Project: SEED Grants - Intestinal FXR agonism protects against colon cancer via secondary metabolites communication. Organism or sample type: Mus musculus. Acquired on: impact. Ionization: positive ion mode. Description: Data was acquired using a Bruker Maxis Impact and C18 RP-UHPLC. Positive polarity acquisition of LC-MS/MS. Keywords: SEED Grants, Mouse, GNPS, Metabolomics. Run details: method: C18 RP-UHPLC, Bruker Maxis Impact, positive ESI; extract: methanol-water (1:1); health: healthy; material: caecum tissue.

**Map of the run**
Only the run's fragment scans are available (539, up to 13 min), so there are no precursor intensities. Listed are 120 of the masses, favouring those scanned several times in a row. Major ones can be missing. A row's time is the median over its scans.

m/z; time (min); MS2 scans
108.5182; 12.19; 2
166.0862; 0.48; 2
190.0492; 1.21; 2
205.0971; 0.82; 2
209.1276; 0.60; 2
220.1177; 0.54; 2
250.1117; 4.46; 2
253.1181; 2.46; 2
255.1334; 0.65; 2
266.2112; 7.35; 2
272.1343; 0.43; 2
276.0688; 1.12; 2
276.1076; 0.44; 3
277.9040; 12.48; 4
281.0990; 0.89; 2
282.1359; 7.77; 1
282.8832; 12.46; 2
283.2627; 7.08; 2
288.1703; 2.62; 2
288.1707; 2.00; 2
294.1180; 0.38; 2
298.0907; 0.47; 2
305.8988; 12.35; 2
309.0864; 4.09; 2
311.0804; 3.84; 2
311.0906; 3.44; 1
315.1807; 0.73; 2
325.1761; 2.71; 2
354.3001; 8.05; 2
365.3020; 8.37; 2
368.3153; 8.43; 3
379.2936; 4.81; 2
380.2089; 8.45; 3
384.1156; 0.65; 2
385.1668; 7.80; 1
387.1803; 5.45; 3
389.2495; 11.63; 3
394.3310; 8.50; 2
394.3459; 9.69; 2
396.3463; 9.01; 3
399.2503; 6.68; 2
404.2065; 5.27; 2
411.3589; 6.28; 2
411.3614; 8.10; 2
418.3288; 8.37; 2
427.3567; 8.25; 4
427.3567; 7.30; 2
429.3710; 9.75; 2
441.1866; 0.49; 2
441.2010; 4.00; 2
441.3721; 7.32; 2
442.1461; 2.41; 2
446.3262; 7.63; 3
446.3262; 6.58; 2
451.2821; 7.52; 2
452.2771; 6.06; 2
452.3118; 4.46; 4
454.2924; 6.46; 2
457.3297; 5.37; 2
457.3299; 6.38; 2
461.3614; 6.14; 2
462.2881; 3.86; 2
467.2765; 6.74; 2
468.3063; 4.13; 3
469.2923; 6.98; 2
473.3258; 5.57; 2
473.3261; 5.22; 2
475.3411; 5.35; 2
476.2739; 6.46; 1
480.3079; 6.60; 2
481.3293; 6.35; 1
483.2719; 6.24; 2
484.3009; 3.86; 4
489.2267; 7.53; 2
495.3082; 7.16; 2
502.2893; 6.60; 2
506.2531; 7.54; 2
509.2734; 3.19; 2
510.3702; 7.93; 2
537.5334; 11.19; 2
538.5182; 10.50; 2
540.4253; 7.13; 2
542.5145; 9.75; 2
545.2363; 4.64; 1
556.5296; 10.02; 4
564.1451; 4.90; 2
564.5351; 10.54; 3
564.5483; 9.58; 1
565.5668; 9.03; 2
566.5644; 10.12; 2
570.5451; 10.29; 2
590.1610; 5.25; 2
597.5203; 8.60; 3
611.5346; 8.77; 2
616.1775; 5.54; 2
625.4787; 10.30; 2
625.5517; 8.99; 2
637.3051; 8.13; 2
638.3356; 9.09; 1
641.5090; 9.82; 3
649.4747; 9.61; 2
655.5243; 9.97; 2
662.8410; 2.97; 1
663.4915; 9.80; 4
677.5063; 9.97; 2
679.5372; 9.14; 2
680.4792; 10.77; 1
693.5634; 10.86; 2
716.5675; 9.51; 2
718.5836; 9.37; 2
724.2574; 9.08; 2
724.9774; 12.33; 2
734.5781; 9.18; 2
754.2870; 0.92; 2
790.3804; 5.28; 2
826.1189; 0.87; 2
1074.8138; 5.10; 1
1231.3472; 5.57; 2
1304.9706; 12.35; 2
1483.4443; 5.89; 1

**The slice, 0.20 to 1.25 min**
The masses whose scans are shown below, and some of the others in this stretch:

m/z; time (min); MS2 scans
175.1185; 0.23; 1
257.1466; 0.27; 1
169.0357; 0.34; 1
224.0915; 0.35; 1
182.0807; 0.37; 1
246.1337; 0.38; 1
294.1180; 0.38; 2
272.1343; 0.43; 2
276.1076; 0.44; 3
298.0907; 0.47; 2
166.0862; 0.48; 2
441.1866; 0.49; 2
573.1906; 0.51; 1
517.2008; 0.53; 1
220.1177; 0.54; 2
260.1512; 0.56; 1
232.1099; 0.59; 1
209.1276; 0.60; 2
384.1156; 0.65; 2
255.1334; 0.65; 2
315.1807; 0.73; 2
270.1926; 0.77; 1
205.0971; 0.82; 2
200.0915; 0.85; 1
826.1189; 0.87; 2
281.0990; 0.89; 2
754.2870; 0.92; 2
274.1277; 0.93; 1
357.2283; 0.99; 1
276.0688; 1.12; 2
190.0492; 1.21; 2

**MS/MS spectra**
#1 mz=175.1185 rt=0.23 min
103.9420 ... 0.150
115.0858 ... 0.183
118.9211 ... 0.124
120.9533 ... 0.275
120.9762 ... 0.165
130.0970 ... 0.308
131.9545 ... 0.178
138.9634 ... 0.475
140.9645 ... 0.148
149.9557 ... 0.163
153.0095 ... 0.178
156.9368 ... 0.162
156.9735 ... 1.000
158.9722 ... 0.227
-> Best ion formula, uncertain: C6H15N4O2+. A better scan would help confirm this.

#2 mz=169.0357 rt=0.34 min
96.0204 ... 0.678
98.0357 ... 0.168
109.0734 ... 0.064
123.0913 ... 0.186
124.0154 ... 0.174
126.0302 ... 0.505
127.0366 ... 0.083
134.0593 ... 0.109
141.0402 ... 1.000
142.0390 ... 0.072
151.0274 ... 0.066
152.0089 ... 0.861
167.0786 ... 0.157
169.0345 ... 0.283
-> Neutral losses: NH3 to 152.0089, CO to 141.0402, HNCO to 126.0302, CH3NO to 124.0154. Ranked ion formulas (unconfirmed): C5H5N4O3+ 0.97. If right, neutral C5H4N4O3, [M+H]+. Under C5H5N4O3+: fragment formulas: 141.0402 C4H5N4O2+, 126.0302 C4H4N3O2+, 98.0357 C3H4N3O+. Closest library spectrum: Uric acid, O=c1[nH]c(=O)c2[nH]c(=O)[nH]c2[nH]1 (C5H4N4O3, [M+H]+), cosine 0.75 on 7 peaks; too weak to name it.

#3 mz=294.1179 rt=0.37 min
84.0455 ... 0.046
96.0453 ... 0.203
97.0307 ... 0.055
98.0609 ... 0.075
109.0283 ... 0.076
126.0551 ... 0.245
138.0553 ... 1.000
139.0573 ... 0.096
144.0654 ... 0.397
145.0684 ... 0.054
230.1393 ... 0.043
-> Ion C11H20NO8+, likely [M+H]+ of C11H19NO8; structure open. Confidence 0.99. Likely class: Organooxygen compounds.
Structure candidates for C11H19NO8 [M+H]+, most likely first:
  N-Acetylmuramic Acid, CC(=O)NC1C(O)OC(CO)C(O)C1OC(C)C(=O)O 0.49
  something else 0.51
Peaks:
  144.0654 C6H10NO3+
  138.0553 C7H8NO2+
  126.0551 C6H8NO2+
  109.0283 C6H5O2+
  98.0609 C5H8NO+
  96.0453 C5H6NO+

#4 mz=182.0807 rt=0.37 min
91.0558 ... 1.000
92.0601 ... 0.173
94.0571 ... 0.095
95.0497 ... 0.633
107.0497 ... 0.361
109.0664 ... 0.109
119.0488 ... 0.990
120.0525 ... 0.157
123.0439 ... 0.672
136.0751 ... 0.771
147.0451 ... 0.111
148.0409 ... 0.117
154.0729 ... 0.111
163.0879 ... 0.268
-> The ion is C9H12NO3+. Confidence 0.98. Likely class: Carboxylic acids and derivatives. A better scan would help confirm this.
Peaks:
  136.0751 C8H10NO+
  123.0439 C7H7O2+
  119.0488 C8H7O+
  107.0497 C7H7O+
  95.0497 C6H7O+

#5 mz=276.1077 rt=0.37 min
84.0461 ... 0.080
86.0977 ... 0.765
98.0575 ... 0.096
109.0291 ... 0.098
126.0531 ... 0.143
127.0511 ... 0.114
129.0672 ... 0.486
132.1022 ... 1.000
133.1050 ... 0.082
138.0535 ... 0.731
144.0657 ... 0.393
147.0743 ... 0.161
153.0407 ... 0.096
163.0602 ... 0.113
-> Appears at about the same time as scan 3, and the two masses fit one molecule, C11H19NO8, as [M+H]+ there and [M+H-H2O]+ here. That would make the ion C11H18NO7+.

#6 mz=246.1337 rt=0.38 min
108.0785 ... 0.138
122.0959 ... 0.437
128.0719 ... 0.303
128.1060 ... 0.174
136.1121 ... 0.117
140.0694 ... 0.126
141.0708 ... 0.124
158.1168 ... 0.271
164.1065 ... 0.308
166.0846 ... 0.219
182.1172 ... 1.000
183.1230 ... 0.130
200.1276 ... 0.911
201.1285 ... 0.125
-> Ion C11H20NO5+, likely [M+H]+ of C11H19NO5; structure open. Confidence 0.87. Likely class: Carboxylic acids and derivatives. A better scan would help confirm this.
Peaks:
  200.1276 C10H18NO3+
  182.1172 C10H16NO2+
  164.1065 C10H14NO+
  158.1168 C8H16NO2+
  136.1121 C9H14N+
  128.1060 C7H14NO+
  122.0959 C8H12N+

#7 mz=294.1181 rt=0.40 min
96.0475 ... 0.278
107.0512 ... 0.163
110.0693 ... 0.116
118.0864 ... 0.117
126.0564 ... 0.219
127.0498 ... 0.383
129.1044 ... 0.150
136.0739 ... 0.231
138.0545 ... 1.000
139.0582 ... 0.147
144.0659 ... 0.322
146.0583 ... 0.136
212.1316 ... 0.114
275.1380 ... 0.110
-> [M+H]+ of C11H19NO8; best candidate, uncertain: N-Acetylmuramic Acid, CC(=O)NC1C(O)OC(CO)C(O)C1OC(C)C(=O)O.

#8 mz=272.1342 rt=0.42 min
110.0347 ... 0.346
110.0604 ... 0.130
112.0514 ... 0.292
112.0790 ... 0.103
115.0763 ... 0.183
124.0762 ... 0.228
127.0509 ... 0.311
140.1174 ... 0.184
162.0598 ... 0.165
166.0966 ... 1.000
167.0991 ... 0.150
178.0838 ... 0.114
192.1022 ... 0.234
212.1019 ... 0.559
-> Low-mass fragments fit 110.0347 C4H4N3O+. No formula scored well. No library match.

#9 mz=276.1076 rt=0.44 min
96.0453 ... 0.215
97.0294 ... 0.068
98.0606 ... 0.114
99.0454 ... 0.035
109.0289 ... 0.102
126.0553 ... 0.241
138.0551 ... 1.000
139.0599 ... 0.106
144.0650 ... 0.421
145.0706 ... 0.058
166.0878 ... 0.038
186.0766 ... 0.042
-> Appears at about the same time as scan 7, and together they fit one molecule, C11H19NO8, as [M+H]+ there and [M+H-H2O]+ here. [M+H-H2O]+ of C11H19NO8, probably N-Acetylmuramic Acid, CC(=O)NC1C(O)OC(CO)C(O)C1OC(C)C(=O)O. Confidence 0.74. Likely class: Organooxygen compounds.
Structure candidates, most likely first:
  N-Acetylmuramic Acid, CC(=O)NC1C(O)OC(CO)C(O)C1OC(C)C(=O)O as [M+H-H2O]+ 0.74
  CC(O)=NC1C2OCC(O2)C(O)C1OC(C)C(=O)O as [M+H]+ 0.13
  something else 0.13
Peaks:
  186.0766 C8H12NO4+
  144.0650 C6H10NO3+
  138.0551 C7H8NO2+
  126.0553 C6H8NO2+
  109.0289 C6H5O2+
  98.0606 C5H8NO+
  96.0453 C5H6NO+

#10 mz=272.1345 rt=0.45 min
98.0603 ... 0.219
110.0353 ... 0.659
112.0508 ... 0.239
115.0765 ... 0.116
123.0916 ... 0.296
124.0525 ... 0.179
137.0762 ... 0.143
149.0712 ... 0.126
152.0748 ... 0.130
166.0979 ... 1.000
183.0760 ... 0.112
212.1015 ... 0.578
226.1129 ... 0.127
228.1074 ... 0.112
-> No formula scored well. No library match.

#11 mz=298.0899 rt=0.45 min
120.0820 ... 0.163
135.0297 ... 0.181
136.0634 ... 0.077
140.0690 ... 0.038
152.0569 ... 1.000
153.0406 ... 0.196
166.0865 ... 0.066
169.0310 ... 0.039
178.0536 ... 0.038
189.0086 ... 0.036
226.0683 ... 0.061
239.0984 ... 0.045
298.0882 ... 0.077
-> Best ion formula, uncertain: C11H17NNaO7+. This ion alone may not settle the call. Much of the strong signal is not assigned to this ion.

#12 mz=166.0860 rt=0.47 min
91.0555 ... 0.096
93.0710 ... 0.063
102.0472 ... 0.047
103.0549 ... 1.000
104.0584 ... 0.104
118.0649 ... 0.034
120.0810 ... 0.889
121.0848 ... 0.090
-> Level 2: Phenylalanine | C9H11NO2 | [M+H]+ | NC(Cc1ccccc1)C(=O)O. Compound class: Carboxylic acids and derivatives.
Peaks:
  120.0810 C8H10N+ phenylalanine immonium
  103.0549 C8H7+

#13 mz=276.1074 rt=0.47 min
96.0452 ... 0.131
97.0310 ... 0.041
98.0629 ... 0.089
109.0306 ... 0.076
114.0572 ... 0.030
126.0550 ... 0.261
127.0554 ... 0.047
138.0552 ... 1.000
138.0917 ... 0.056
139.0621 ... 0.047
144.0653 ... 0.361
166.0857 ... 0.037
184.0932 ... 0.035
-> Appears at about the same time as scan 7, and together they fit one molecule, C11H19NO8, as [M+H]+ there and [M+H-H2O]+ here. [M+H-H2O]+ of C11H19NO8, probably N-Acetylmuramic Acid, CC(=O)NC1C(O)OC(CO)C(O)C1OC(C)C(=O)O. Confidence 0.74. Likely class: Organooxygen compounds.
Structure candidates, most likely first:
  N-Acetylmuramic Acid, CC(=O)NC1C(O)OC(CO)C(O)C1OC(C)C(=O)O as [M+H-H2O]+ 0.74
  CC(O)=NC1C2OCC(O2)C(O)C1OC(C)C(=O)O as [M+H]+ 0.13
  something else 0.13
Peaks:
  144.0653 C6H10NO3+
  138.0917 C8H12NO+
  138.0552 C7H8NO2+
  126.0550 C6H8NO2+
  96.0452 C5H6NO+

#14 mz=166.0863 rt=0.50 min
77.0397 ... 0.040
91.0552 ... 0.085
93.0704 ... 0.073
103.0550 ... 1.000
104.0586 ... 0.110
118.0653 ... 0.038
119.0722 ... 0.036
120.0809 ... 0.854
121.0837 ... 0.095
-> [M+H]+ of C9H11NO2, probably Phenylalanine, NC(Cc1ccccc1)C(=O)O. Confidence 0.88. Likely class: Carboxylic acids and derivatives. A better scan would help confirm this.
Structure candidates for C9H11NO2 [M+H]+, most likely first:
  Phenylalanine, NC(Cc1ccccc1)C(=O)O 0.88
  something else 0.12
Peaks:
  120.0809 C8H10N+ phenylalanine immonium
  103.0550 C8H7+
  93.0704 C7H9+

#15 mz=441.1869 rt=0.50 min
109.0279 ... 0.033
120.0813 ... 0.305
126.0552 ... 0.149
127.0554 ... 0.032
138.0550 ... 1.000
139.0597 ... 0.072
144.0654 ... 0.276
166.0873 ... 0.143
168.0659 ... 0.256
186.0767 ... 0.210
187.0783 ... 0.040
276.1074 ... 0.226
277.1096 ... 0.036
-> Ion C20H29N2O9+, likely [M+H]+ of C20H28N2O9; structure open. Confidence 0.99.
Peaks:
  276.1074 C11H18NO7+
  186.0767 C8H12NO4+
  168.0659 C8H10NO3+
  144.0654 C6H10NO3+
  138.0550 C7H8NO2+
  126.0552 C6H8NO2+
  120.0813 C8H10N+

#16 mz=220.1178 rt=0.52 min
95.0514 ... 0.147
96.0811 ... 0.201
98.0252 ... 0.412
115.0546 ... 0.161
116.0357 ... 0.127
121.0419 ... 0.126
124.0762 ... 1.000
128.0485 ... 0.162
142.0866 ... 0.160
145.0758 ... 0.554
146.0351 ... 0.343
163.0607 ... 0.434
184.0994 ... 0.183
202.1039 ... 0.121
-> [M+H]+ of C9H17NO5; best candidate, uncertain: pantothenic acid, CC(C)(CO)C(O)C(=O)NCCC(=O)O.

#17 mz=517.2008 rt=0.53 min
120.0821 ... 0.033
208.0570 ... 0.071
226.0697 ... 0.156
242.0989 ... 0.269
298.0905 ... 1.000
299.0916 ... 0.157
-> Best ion formula, uncertain: C20H34N2NaO12+. Confidence 0.72.
Peaks:
  298.0905 C11H17NNaO7+
  242.0989 C9H17NNaO5+
  208.0570 C8H11NNaO4+

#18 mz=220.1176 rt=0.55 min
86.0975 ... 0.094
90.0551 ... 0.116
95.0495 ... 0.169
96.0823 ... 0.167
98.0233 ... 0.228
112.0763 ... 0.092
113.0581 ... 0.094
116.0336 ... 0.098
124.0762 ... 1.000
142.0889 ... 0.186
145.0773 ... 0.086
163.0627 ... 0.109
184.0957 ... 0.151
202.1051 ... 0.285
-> [M+H]+ of C9H17NO5; best candidate, uncertain: pantothenic acid, CC(C)(CO)C(O)C(=O)NCCC(=O)O. A better scan would help confirm this. Confidence 0.54.
Structure candidates for C9H17NO5 [M+H]+, most likely first:
  pantothenic acid, CC(C)(CO)C(O)C(=O)NCCC(=O)O 0.54
  CC(=O)NC1C(C)C(O)C(O)C(O)C1O 0.03
  3-[(2,4-dihydroxy-4-methylpentanoyl)amino]propanoic acid, CC(C)(O)CC(O)C(=O)NCCC(=O)O 0.03
  something else 0.40
Peaks:
  124.0762 C7H10NO+
  116.0336 C4H6NO3+
  112.0763 C6H10NO+
  98.0233 C4H4NO2+
  95.0495 C6H7O+
  90.0551 C3H8NO2+

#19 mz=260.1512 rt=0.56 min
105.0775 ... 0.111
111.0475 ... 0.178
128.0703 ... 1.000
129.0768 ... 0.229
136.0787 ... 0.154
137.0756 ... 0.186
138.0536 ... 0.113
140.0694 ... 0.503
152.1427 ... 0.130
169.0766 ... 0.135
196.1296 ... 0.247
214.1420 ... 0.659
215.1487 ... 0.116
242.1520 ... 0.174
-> Low-mass fragments fit 169.0766 C11H9N2+, 152.1427 C10H18N+. No formula scored well. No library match.

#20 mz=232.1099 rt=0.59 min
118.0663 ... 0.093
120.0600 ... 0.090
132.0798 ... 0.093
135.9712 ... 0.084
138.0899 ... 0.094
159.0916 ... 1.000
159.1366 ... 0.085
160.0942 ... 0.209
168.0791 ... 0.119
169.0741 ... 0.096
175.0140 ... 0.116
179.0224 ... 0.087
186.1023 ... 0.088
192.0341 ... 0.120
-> Low-mass fragments fit 159.0916 C10H11N2+. No formula scored well. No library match.

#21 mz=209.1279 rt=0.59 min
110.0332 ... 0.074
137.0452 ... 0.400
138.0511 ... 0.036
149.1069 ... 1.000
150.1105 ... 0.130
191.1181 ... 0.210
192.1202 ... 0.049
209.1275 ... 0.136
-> Best ion formula, uncertain: C11H17N2O2+. Confidence 0.76.
Peaks:
  209.1275 C11H17N2O2+ (precursor)
  191.1181 C11H15N2O+
  149.1069 C9H13N2+

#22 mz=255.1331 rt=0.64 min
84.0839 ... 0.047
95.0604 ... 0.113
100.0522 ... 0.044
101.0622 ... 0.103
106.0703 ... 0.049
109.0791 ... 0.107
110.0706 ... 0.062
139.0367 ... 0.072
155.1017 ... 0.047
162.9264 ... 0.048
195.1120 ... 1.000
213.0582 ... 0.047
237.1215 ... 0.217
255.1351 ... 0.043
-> Best ion formula, uncertain: C12H19N2O4+. Confidence 0.52.
Peaks:
  255.1351 C12H19N2O4+ (precursor)
  195.1120 C10H15N2O2+
  95.0604 C5H7N2+

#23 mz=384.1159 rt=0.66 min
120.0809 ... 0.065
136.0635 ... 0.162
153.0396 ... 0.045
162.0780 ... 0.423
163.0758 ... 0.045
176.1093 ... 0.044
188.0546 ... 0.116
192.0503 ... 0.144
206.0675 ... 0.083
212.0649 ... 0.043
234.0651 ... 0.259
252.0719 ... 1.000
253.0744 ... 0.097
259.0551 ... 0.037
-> C14H17N5O8, [M+H]+: S-N6-succinyladenosine or an isomer (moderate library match). O=C(O)CC(Nc1ncnc2c1ncn2C1OC(CO)C(O)C1O)C(=O)O. (Nucleosides, nucleotides, and analogues > Purine nucleosides).
Peaks:
  206.0675 C8H8N5O2+
  192.0503 C6H10NO6+
  188.0546 C7H10NO5+
  162.0780 C7H8N5+
  136.0635 C7H8N2O+•

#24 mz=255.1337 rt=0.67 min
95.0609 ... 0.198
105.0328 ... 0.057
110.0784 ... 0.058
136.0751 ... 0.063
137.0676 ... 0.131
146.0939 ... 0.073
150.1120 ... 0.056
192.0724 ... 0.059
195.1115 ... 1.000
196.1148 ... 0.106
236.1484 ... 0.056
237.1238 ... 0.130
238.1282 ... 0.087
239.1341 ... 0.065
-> Best ion formula, uncertain: C12H19N2O4+.

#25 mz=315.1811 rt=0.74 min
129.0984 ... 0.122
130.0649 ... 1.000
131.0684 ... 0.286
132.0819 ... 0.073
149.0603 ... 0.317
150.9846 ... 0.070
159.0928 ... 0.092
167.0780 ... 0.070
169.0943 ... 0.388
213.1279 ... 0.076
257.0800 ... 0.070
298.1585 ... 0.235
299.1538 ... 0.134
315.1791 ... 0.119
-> Ion C17H23N4O2+, likely [M+H]+ of C17H22N4O2; structure open. Confidence 0.77.
Peaks:
  315.1791 C17H23N4O2+ (precursor)
  213.1279 C15H17O+
  149.0603 C9H9O2+
  130.0649 C9H8N+

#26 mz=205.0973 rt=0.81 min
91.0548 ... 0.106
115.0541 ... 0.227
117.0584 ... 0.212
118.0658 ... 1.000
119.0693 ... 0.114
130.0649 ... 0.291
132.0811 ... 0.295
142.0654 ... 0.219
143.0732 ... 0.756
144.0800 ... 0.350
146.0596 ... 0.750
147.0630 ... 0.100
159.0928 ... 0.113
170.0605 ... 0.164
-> Putatively Tryptophan (C11H12N2O2, [M+H]+): NC(Cc1c[nH]c2ccccc12)C(=O)O Regioisomers cannot be ruled out by MS2. Class: Organoheterocyclic compounds / Indoles and derivatives.
Peaks:
  170.0605 C11H8NO+
  146.0596 C9H8NO+
  144.0800 C10H10N+
  143.0732 C10H9N+•
  142.0654 C10H8N+
  132.0811 C9H10N+
  130.0649 C9H8N+ indolylmethyl (quinolinium)
  118.0658 C8H8N+
  115.0541 C9H7+
  91.0548 C7H7+

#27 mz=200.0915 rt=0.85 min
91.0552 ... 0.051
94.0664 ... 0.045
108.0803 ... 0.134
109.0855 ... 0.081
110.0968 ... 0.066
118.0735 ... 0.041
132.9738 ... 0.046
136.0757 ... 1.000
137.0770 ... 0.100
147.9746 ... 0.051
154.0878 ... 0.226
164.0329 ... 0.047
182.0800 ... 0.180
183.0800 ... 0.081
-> The ion is C9H14NO4+. This ion alone may not settle the call. Confidence 0.98.
Peaks:
  136.0757 C8H10NO+
  110.0968 C7H12N+
  108.0803 C7H10N+
  91.0552 C7H7+

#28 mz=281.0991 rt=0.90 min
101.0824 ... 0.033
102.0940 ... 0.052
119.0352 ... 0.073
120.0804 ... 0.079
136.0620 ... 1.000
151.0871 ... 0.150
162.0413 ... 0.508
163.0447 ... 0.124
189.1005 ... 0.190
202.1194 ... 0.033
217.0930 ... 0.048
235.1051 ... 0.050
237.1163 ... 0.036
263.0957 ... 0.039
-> Ion C10H13N6O4+, likely [M+H]+ of C10H12N6O4; structure open. Confidence 0.98.
Structure candidates for C10H12N6O4 [M+H]+, most likely first:
  3-hydroxy-2-(7H-purin-6-ylcarbamoylamino)butanoic acid, CC(O)C(NC(=O)Nc1ncnc2nc[nH]c12)C(=O)O 0.20
  something else 0.80
Peaks:
  189.1005 C9H11N5+•
  162.0413 C6H4N5O+
  151.0871 C8H11N2O+
  136.0620 C5H6N5+
  119.0352 C5H3N4+

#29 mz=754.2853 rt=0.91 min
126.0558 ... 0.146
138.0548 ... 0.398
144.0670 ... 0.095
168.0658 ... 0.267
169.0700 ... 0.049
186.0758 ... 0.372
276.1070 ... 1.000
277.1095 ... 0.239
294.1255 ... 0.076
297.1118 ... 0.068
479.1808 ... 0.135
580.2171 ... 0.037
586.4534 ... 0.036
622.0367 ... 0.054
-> Tentatively CC(=O)NC1C(OC2C(CO)OC(O)C(NC(C)=O)C2OC(C)C(=O)O)OC(CO)C(OC2OC(CO)C(O)C(OC(C)C(=O)O)C2NC(C)=O)C1O or a related isomer (C30H49N3O20, [M+H-H2O]+). Confidence 0.52. Likely class: Organooxygen compounds.
Structure candidates for C30H49N3O20 [M+H-H2O]+, most likely first:
  CC(=O)NC1C(OC2C(CO)OC(O)C(NC(C)=O)C2OC(C)C(=O)O)OC(CO)C(OC2OC(CO)C(O)C(OC(C)C(=O)O)C2NC(C)=O)C1O 0.23
  something else 0.77
Peaks:
  297.1118 C18H17O4+
  276.1070 C11H18NO7+
  186.0758 C8H12NO4+
  168.0658 C8H10NO3+
  138.0548 C7H8NO2+
  126.0558 C6H8NO2+

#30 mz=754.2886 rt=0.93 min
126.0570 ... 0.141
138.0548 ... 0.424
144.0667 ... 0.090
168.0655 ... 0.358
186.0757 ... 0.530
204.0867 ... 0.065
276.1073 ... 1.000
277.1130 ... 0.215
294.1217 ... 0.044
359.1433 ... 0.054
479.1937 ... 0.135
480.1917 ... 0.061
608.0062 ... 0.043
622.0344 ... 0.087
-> Tentatively CC(=O)NC1C(OC2C(CO)OC(O)C(NC(C)=O)C2OC(C)C(=O)O)OC(CO)C(OC2OC(CO)C(O)C(OC(C)C(=O)O)C2NC(C)=O)C1O or a related isomer (C30H49N3O20, [M+H-H2O]+). Confidence 0.52. Likely class: Organooxygen compounds.
Structure candidates for C30H49N3O20 [M+H-H2O]+, most likely first:
  CC(=O)NC1C(OC2C(CO)OC(O)C(NC(C)=O)C2OC(C)C(=O)O)OC(CO)C(OC2OC(CO)C(O)C(OC(C)C(=O)O)C2NC(C)=O)C1O 0.23
  something else 0.77
Peaks:
  480.1917 C16H34NO15+
  276.1073 C11H18NO7+
  204.0867 C8H14NO5+
  186.0757 C8H12NO4+
  168.0655 C8H10NO3+
  138.0548 C7H8NO2+

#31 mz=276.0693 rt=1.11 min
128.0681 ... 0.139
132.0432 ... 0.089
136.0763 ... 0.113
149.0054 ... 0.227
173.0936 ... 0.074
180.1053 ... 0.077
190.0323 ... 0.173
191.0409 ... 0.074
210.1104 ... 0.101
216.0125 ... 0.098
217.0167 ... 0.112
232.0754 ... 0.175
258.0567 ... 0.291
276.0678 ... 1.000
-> Best ion formula, uncertain: C14H14NO3S+. A better scan would help confirm this.

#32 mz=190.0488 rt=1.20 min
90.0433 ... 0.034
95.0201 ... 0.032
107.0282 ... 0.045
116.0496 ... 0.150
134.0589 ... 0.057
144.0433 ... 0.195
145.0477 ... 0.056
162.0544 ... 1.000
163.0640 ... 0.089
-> Best ion formula, uncertain: C10H8NO3+. A better scan would help confirm this. Confidence 0.64.
Peaks:
  162.0544 C9H8NO2+
  116.0496 C8H6N+

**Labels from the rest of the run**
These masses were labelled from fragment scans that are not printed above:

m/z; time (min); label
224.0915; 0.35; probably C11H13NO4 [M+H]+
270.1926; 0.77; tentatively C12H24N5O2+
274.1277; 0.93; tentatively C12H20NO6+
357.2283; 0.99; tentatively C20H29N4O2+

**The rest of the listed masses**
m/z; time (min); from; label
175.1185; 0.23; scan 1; tentatively C6H15N4O2+
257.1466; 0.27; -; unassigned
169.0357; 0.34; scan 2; unassigned
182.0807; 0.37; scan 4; probably C9H12NO3+
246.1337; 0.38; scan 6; probably C11H19NO5 [M+H]+
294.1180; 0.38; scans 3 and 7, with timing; probably [M+H]+ of the molecule that gives 276.1076 (likely N-Acetylmuramic Acid)
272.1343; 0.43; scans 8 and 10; unassigned
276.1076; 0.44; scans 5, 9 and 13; likely N-Acetylmuramic Acid, C11H19NO8 [M+H-H2O]+
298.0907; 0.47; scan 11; tentatively C11H17NNaO7+ (the spectrum may be mixed)
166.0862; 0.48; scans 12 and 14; putatively Phenylalanine, C9H11NO2 [M+H]+
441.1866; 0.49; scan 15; probably C20H28N2O9 [M+H]+
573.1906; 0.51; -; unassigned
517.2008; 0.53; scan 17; tentatively C20H34N2NaO12+
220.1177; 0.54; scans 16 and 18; tentatively pantothenic acid, C9H17NO5 [M+H]+
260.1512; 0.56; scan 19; unassigned
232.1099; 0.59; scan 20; unassigned
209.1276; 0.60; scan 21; tentatively C11H17N2O2+
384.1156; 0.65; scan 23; tentatively S-N6-succinyladenosine or an isomer, C14H17N5O8 [M+H]+
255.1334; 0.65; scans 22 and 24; tentatively C12H19N2O4+
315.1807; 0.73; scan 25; probably C17H22N4O2 [M+H]+
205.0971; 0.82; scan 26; putatively Tryptophan, C11H12N2O2 [M+H]+
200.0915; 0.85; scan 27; probably C9H14NO4+
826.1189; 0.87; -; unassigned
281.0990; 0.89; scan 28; probably C10H12N6O4 [M+H]+
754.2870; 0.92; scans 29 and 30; tentatively CC(=O)NC1C(OC2C(CO)OC(O)C(NC(C)=O)C2OC(C)C(=O)O)OC(CO)C(OC2OC(CO)C(O)C(OC(C)C(=O)O)C2NC(C)=O)C1O or an isomer, C30H49N3O20 [M+H-H2O]+
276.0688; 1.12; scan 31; tentatively C14H14NO3S+
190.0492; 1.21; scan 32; tentatively C10H8NO3+

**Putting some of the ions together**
- At 0.44 min, 2 masses probably come from one molecule, likely N-Acetylmuramic Acid (C11H19NO8): 276.1076 [M+H-H2O]+ and 294.1180 [M+H]+.